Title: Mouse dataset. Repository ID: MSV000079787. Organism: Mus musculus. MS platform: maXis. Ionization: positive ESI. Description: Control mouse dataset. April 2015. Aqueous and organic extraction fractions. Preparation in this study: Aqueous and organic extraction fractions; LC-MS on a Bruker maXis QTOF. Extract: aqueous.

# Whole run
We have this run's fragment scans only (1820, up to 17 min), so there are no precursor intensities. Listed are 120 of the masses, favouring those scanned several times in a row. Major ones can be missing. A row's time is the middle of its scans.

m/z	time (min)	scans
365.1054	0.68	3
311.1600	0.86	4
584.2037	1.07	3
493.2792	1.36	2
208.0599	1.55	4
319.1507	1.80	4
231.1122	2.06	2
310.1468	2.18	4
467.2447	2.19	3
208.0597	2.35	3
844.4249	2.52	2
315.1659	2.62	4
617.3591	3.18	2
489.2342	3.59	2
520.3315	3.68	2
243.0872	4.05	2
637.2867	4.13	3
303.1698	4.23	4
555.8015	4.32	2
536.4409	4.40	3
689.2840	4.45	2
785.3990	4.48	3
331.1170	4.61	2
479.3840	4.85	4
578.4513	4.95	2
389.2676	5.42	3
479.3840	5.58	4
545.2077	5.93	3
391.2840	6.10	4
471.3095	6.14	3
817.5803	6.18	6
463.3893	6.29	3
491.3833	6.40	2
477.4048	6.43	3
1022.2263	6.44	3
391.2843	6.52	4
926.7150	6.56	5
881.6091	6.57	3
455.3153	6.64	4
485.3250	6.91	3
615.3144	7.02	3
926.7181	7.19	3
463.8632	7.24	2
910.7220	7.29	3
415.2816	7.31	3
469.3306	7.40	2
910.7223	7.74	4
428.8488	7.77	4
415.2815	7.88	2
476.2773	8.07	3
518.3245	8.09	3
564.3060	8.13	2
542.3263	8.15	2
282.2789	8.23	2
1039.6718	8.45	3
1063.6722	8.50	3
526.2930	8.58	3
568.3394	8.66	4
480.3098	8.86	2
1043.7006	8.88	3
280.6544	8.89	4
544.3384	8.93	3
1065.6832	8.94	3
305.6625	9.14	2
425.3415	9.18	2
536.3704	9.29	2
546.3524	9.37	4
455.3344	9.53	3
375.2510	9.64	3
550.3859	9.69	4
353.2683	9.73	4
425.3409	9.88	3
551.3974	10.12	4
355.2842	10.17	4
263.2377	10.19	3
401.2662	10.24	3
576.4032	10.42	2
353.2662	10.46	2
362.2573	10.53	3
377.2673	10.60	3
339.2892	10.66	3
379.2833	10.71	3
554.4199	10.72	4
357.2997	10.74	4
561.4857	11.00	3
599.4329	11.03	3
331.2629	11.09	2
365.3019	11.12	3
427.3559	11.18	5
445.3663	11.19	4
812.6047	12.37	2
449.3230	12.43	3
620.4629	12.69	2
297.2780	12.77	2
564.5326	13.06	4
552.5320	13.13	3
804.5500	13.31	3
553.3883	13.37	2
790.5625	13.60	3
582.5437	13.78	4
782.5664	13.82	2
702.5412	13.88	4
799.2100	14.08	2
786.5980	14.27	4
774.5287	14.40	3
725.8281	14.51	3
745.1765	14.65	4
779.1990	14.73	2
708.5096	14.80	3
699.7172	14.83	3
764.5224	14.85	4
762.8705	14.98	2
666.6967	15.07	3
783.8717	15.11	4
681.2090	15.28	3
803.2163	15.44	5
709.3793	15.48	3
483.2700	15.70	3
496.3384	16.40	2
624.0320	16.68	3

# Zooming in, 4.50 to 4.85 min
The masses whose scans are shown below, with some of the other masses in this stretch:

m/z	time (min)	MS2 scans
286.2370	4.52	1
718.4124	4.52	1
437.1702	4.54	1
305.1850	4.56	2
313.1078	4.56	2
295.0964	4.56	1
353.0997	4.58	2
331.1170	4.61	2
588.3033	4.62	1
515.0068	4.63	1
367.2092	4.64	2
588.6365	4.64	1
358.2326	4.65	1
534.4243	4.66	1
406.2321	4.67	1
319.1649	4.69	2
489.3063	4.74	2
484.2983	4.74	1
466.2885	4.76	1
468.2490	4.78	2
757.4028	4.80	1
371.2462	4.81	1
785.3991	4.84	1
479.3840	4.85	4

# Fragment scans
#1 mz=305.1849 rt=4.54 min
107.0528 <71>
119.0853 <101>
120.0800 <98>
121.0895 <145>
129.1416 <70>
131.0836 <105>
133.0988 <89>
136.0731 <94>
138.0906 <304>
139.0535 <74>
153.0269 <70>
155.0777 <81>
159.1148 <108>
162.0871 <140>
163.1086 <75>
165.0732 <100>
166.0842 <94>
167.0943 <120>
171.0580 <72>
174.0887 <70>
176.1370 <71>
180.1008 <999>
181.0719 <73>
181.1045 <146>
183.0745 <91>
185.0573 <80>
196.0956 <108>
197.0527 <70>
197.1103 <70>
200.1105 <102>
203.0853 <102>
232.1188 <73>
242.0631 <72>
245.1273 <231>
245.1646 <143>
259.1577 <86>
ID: Best ion formula, uncertain: C17H25N2O3+. This spectrum alone may not be enough to confirm it.
Peak formulas, by exact mass:
245.1646 C15H21N2O+ loss of C2H4O2
245.1273 C14H17N2O2+ loss of C3H8O
196.0956 C10H14NO3+
183.0745 C8H11N2O3+
180.1008 C10H14NO2+
167.0943 C9H13NO2+•
139.0535 C11H7+
138.0906 C8H12NO+
120.0800 C8H10N+
119.0853 C9H11+
Ranked candidates for C17H24N2O3 [M+H]+:
CC(NC(Cc1ccccc1)C(=O)O)C(=O)NC1CCCC1 (in silico) (10%)
none of these (90%)

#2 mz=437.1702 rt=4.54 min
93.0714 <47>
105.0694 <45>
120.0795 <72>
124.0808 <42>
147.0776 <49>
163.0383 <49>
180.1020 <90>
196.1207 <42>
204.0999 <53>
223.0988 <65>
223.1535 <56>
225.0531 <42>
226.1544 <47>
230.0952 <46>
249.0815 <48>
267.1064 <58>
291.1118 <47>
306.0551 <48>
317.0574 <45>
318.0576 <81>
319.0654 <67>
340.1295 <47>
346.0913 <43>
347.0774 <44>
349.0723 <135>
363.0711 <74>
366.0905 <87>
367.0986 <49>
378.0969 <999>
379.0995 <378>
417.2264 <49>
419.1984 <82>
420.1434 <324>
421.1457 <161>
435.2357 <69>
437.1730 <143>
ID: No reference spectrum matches. Formula: undetermined. Mass differences fit NH3 to 420.1434, C3H9N to 378.0969. By mass alone: 120.0795 C8H10N+.

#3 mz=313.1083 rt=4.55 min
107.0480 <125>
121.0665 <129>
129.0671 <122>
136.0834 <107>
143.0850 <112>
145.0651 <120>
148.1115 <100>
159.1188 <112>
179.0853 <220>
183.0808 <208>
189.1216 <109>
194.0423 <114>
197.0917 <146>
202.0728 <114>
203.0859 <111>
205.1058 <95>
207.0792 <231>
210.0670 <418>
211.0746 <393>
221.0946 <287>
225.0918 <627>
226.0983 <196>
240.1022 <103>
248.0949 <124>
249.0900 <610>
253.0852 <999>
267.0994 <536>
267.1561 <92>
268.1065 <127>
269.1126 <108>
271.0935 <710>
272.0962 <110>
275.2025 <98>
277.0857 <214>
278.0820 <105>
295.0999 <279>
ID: Best ion formula, uncertain: C18H17O5+.
Peak formulas, by exact mass:
277.0857 C18H13O3+ loss of 2 H2O
267.0994 C17H15O3+ loss of CH2O2
253.0852 C16H13O3+ loss of C2H4O2
249.0900 C17H13O2+ loss of CH2O2 + H2O
226.0983 C15H14O2+•
221.0946 C16H13O+ loss of C2H4O4
211.0746 C14H11O2+
210.0670 C14H10O2+•
207.0792 C15H11O+
203.0859 C16H11+
179.0853 C14H11+
145.0651 C10H9O+
143.0850 C11H11+
107.0480 C7H7O+

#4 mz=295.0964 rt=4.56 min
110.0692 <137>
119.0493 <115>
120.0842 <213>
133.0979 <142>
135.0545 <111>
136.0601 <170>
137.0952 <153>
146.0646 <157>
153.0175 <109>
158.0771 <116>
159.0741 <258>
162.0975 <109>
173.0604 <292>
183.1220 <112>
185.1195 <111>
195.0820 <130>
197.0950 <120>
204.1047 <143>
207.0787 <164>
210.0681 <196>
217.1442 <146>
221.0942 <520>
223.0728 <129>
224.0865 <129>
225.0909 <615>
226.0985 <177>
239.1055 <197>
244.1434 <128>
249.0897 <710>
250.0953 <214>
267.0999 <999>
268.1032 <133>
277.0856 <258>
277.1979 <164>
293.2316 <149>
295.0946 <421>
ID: The ion is C18H15O4+.
Peak formulas, by exact mass:
295.0946 C18H15O4+ precursor
277.0856 C18H13O3+ loss of H2O
267.0999 C17H15O3+ loss of CO
249.0897 C17H13O2+ loss of CH2O2
239.1055 C16H15O2+ loss of C2O2
226.0985 C15H14O2+•
225.0909 C15H13O2+ loss of C3H2O2
221.0942 C16H13O+ loss of C2H2O3
207.0787 C15H11O+ loss of C3H4O3
197.0950 C14H13O+ loss of C4H2O3
153.0175 C7H5O4+
119.0493 C8H7O+

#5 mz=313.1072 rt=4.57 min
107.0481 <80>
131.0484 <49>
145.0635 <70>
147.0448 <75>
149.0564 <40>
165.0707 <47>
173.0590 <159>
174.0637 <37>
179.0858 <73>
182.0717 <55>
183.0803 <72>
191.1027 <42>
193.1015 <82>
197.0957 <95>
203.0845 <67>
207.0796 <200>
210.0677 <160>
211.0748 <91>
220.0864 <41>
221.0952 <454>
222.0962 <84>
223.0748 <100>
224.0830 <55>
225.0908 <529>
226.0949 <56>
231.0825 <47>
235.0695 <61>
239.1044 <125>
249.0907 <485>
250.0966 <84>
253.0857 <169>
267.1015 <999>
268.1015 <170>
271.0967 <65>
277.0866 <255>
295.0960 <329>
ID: The ion is C18H17O5+.
Peak formulas, by exact mass:
295.0960 C18H15O4+ loss of H2O
271.0967 C16H15O4+ loss of C2H2O
267.1015 C17H15O3+ loss of CH2O2
253.0857 C16H13O3+ loss of C2H4O2
249.0907 C17H13O2+ loss of CH2O2 + H2O
239.1044 C16H15O2+ loss of C2H2O3
225.0908 C15H13O2+ loss of C3H4O3
223.0748 C15H11O2+ loss of C3H6O3
221.0952 C16H13O+ loss of C2H4O4
211.0748 C14H11O2+
210.0677 C14H10O2+•
207.0796 C15H11O+
203.0845 C16H11+
197.0957 C14H13O+
193.1015 C15H13+
183.0803 C13H11O+
179.0858 C14H11+
173.0590 C11H9O2+
145.0635 C10H9O+
131.0484 C9H7O+
107.0481 C7H7O+

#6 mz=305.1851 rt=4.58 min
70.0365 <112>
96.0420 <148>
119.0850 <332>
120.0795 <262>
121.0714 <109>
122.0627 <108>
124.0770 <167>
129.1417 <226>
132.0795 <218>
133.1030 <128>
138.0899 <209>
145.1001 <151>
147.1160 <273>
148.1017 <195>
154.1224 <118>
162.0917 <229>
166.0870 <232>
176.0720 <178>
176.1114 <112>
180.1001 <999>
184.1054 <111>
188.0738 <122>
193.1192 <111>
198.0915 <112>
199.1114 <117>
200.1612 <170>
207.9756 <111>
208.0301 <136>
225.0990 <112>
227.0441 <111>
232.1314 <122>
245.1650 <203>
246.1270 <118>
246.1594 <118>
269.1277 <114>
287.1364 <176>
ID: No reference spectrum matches. Ranked ion formulas (unconfirmed): C17H25N2O3+, score 0.31. By mass alone: 154.1224 C9H16NO+, 147.1160 C11H15+, 145.1001 C11H13+, 132.0795 C9H10N+, 120.0795 C8H10N+, 119.0850 C9H11+.

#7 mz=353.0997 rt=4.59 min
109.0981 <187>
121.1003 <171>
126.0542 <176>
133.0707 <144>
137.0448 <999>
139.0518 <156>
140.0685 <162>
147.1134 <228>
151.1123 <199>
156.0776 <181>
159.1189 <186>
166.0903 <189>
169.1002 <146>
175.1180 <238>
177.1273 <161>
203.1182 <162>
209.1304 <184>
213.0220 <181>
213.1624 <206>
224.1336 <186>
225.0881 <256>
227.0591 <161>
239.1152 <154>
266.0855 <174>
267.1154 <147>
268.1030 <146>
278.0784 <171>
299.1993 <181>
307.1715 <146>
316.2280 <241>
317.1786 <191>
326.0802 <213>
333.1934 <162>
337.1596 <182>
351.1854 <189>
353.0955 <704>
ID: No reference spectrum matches. Formula: undetermined. By mass alone: 169.1002 C13H13+, 121.1003 C9H13+.

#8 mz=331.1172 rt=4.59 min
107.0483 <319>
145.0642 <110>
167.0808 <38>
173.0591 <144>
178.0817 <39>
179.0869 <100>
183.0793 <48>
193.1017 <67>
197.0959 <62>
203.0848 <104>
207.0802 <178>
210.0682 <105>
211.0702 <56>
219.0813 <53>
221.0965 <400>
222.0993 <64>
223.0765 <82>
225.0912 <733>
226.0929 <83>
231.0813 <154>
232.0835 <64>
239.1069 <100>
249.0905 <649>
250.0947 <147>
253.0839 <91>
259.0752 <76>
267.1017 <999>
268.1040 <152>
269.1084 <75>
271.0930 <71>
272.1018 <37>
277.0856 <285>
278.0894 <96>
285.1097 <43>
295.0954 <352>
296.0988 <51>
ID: Likely formula C18H18O6 ([M+H]+, ion C18H19O6+).
Peak formulas, by exact mass:
295.0954 C18H15O4+ loss of 2 H2O
285.1097 C17H17O4+ loss of CH2O2
277.0856 C18H13O3+ loss of 3 H2O
267.1017 C17H15O3+ loss of CH2O2 + H2O
259.0752 C18H11O2+
253.0839 C16H13O3+ loss of C2H6O3
249.0905 C17H13O2+
239.1069 C16H15O2+ loss of C2H4O4
225.0912 C15H13O2+
221.0965 C16H13O+
207.0802 C15H11O+
203.0848 C16H11+
197.0959 C14H13O+
183.0793 C13H11O+
173.0591 C11H9O2+
145.0642 C10H9O+
107.0483 C7H7O+

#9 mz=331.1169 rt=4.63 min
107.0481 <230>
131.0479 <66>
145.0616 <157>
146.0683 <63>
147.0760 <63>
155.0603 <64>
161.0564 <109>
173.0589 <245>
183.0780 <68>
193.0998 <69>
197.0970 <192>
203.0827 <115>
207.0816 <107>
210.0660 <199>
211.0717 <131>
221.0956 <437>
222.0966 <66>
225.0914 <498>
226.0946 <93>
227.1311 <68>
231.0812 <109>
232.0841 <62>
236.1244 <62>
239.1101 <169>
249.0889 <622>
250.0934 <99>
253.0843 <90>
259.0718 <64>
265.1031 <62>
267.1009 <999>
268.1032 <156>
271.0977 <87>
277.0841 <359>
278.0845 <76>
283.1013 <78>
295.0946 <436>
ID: Likely formula C18H18O6 ([M+H]+, ion C18H19O6+).
Peak formulas, by exact mass:
295.0946 C18H15O4+ loss of 2 H2O
277.0841 C18H13O3+ loss of 3 H2O
267.1009 C17H15O3+ loss of CH2O2 + H2O
253.0843 C16H13O3+ loss of C2H6O3
249.0889 C17H13O2+
225.0914 C15H13O2+
221.0956 C16H13O+
210.0660 C14H10O2+•
193.0998 C15H13+
173.0589 C11H9O2+
131.0479 C9H7O+
107.0481 C7H7O+

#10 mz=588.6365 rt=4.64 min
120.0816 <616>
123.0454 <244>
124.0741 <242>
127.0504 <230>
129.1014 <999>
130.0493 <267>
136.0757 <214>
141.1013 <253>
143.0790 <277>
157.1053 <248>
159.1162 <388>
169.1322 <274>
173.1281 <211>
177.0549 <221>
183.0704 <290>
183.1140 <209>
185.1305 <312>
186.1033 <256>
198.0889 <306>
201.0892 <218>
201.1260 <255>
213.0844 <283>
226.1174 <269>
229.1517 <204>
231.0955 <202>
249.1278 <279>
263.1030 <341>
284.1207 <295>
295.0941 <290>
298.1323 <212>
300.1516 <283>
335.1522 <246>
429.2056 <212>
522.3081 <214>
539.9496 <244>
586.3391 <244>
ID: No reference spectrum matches. Formula: undetermined. By mass alone: 159.1162 C12H15+, 136.0757 C8H10NO+, 130.0493 C5H8NO3+.

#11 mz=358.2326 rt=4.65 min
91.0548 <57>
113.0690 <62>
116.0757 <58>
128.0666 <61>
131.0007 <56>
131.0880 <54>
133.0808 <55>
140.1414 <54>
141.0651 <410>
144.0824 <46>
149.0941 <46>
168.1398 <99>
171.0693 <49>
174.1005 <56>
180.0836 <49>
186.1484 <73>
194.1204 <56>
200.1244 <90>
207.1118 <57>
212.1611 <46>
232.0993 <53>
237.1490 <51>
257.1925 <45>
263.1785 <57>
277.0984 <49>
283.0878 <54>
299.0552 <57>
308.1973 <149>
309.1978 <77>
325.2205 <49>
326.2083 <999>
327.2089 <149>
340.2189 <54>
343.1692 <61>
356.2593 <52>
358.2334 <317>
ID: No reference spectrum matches. Formula: undetermined. By mass alone: 141.0651 C6H9N2O2+, 91.0548 C7H7+.

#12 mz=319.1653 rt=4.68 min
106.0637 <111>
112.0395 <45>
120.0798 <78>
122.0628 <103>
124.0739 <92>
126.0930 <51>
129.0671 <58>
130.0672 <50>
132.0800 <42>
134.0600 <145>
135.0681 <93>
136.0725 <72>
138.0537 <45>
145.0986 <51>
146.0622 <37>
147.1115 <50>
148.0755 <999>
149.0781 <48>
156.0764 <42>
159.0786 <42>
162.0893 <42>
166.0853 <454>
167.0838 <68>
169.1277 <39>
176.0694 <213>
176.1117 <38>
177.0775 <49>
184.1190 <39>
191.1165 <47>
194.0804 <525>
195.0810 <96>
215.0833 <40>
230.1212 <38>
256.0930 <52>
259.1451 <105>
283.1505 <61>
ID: Likely formula C17H22N2O4 ([M+H]+, ion C17H23N2O4+).
Peak formulas, by exact mass:
194.0804 C10H12NO3+
191.1165 C11H15N2O+
176.0694 C10H10NO2+
167.0838 C13H11+
166.0853 C9H12NO2+
148.0755 C9H10NO+
147.1115 C6H15N2O2+
138.0537 C7H8NO2+
134.0600 C8H8NO+
132.0800 C9H10N+
120.0798 C8H10N+
112.0395 C5H6NO2+

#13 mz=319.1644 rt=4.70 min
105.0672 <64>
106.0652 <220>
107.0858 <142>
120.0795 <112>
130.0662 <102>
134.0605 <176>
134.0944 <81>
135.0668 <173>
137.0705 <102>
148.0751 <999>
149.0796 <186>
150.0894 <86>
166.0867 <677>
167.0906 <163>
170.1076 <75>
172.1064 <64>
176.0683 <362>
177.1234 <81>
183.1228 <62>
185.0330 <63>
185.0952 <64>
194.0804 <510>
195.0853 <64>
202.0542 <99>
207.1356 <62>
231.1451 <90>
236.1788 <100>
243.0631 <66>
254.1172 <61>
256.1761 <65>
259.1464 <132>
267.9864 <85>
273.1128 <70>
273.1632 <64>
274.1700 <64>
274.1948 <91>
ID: Likely formula C17H22N2O4 ([M+H]+, ion C17H23N2O4+). A better scan would help confirm this.
Peak formulas, by exact mass:
254.1172 C16H16NO2+
194.0804 C10H12NO3+
185.0952 C13H13O+
177.1234 C7H17N2O3+
148.0751 C9H10NO+
137.0705 C7H9N2O+
135.0668 C8H9NO+•
120.0795 C8H10N+
107.0858 C8H11+
106.0652 C7H8N+

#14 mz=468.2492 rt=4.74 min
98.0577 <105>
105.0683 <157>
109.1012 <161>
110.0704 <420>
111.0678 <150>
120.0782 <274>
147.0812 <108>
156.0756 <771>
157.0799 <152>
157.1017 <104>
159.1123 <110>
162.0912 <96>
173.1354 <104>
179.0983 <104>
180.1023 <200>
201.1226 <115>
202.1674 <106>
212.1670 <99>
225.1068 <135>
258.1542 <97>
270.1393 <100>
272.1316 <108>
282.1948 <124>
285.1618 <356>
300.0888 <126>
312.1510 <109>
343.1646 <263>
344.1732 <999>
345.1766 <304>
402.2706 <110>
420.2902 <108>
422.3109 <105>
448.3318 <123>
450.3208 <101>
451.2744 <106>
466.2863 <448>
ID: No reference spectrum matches. Formula: undetermined. By mass alone: 156.0756 C6H10N3O2+, 110.0704 C5H8N3+, 109.1012 C8H13+.

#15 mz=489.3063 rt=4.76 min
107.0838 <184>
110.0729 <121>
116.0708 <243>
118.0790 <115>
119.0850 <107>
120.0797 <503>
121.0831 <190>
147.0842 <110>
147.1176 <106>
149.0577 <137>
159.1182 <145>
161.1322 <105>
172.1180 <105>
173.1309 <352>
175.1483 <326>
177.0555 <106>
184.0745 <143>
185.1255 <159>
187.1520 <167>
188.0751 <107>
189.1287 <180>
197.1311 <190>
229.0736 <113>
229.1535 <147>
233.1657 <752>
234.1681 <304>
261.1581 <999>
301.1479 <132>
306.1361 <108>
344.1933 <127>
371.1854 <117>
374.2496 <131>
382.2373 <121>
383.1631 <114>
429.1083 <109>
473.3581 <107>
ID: Best ion formula, uncertain: C26H41N4O5+.
Peak formulas, by exact mass:
382.2373 C24H32NO3+
371.1854 C22H27O5+
344.1933 C19H26N3O3+
301.1479 C12H21N4O5+
261.1581 C15H21N2O2+
229.1535 C11H21N2O3+
229.0736 C13H11NO3+•
197.1311 C15H17+
177.0555 C13H7N+•
175.1483 C13H19+
173.1309 C13H17+
161.1322 C12H17+
149.0577 C7H7N3O+•
120.0797 C8H10N+
119.0850 C9H11+
116.0708 C5H10NO2+

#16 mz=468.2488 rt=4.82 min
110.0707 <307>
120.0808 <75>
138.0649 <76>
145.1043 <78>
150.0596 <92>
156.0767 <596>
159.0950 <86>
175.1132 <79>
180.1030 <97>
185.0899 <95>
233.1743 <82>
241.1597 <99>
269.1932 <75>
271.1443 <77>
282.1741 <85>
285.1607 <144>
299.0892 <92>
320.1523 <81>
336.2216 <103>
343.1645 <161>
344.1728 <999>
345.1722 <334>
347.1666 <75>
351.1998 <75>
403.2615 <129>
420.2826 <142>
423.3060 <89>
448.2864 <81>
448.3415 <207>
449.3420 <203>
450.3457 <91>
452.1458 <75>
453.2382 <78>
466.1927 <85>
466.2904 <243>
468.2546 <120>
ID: Best ion formula, uncertain: C26H34N3O5+.
Peak formulas, by exact mass:
345.1722 C23H23NO2+•
344.1728 C19H24N2O4+•
343.1645 C19H23N2O4+
299.0892 C17H15O5+
271.1443 C16H19N2O2+
233.1743 C12H25O4+
156.0767 C6H10N3O2+
138.0649 C6H8N3O+
120.0808 C8H10N+
110.0707 C5H8N3+

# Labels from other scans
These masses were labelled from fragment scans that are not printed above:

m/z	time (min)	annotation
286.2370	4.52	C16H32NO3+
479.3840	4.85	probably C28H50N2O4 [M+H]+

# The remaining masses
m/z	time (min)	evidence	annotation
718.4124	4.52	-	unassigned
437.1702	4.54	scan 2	unassigned
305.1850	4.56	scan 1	tentatively C17H25N2O3+
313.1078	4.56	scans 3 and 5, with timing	probably [M+H-H2O]+ of the molecule that gives 331.1170 (C18H18O6)
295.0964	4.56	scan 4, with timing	probably [M+H-2H2O]+ of the molecule that gives 331.1170 (C18H18O6)
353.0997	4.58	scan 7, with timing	probably [M+Na]+ of the molecule that gives 331.1170 (C18H18O6)
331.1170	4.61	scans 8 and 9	probably C18H18O6 [M+H]+
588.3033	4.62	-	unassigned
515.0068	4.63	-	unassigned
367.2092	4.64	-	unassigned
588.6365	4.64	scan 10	unassigned
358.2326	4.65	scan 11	unassigned
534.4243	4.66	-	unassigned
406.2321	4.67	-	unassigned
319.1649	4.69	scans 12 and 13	probably C17H22N2O4 [M+H]+
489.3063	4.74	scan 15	tentatively C26H41N4O5+
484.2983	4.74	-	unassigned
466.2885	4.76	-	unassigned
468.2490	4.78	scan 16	tentatively C26H34N3O5+
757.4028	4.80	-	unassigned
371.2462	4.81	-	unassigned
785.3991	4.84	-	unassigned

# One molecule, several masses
- At 4.61 min, 4 masses probably come from one molecule, C18H18O6: 331.1170 [M+H]+, 353.0997 [M+Na]+, 313.1078 [M+H-H2O]+ and 295.0964 [M+H-2H2O]+.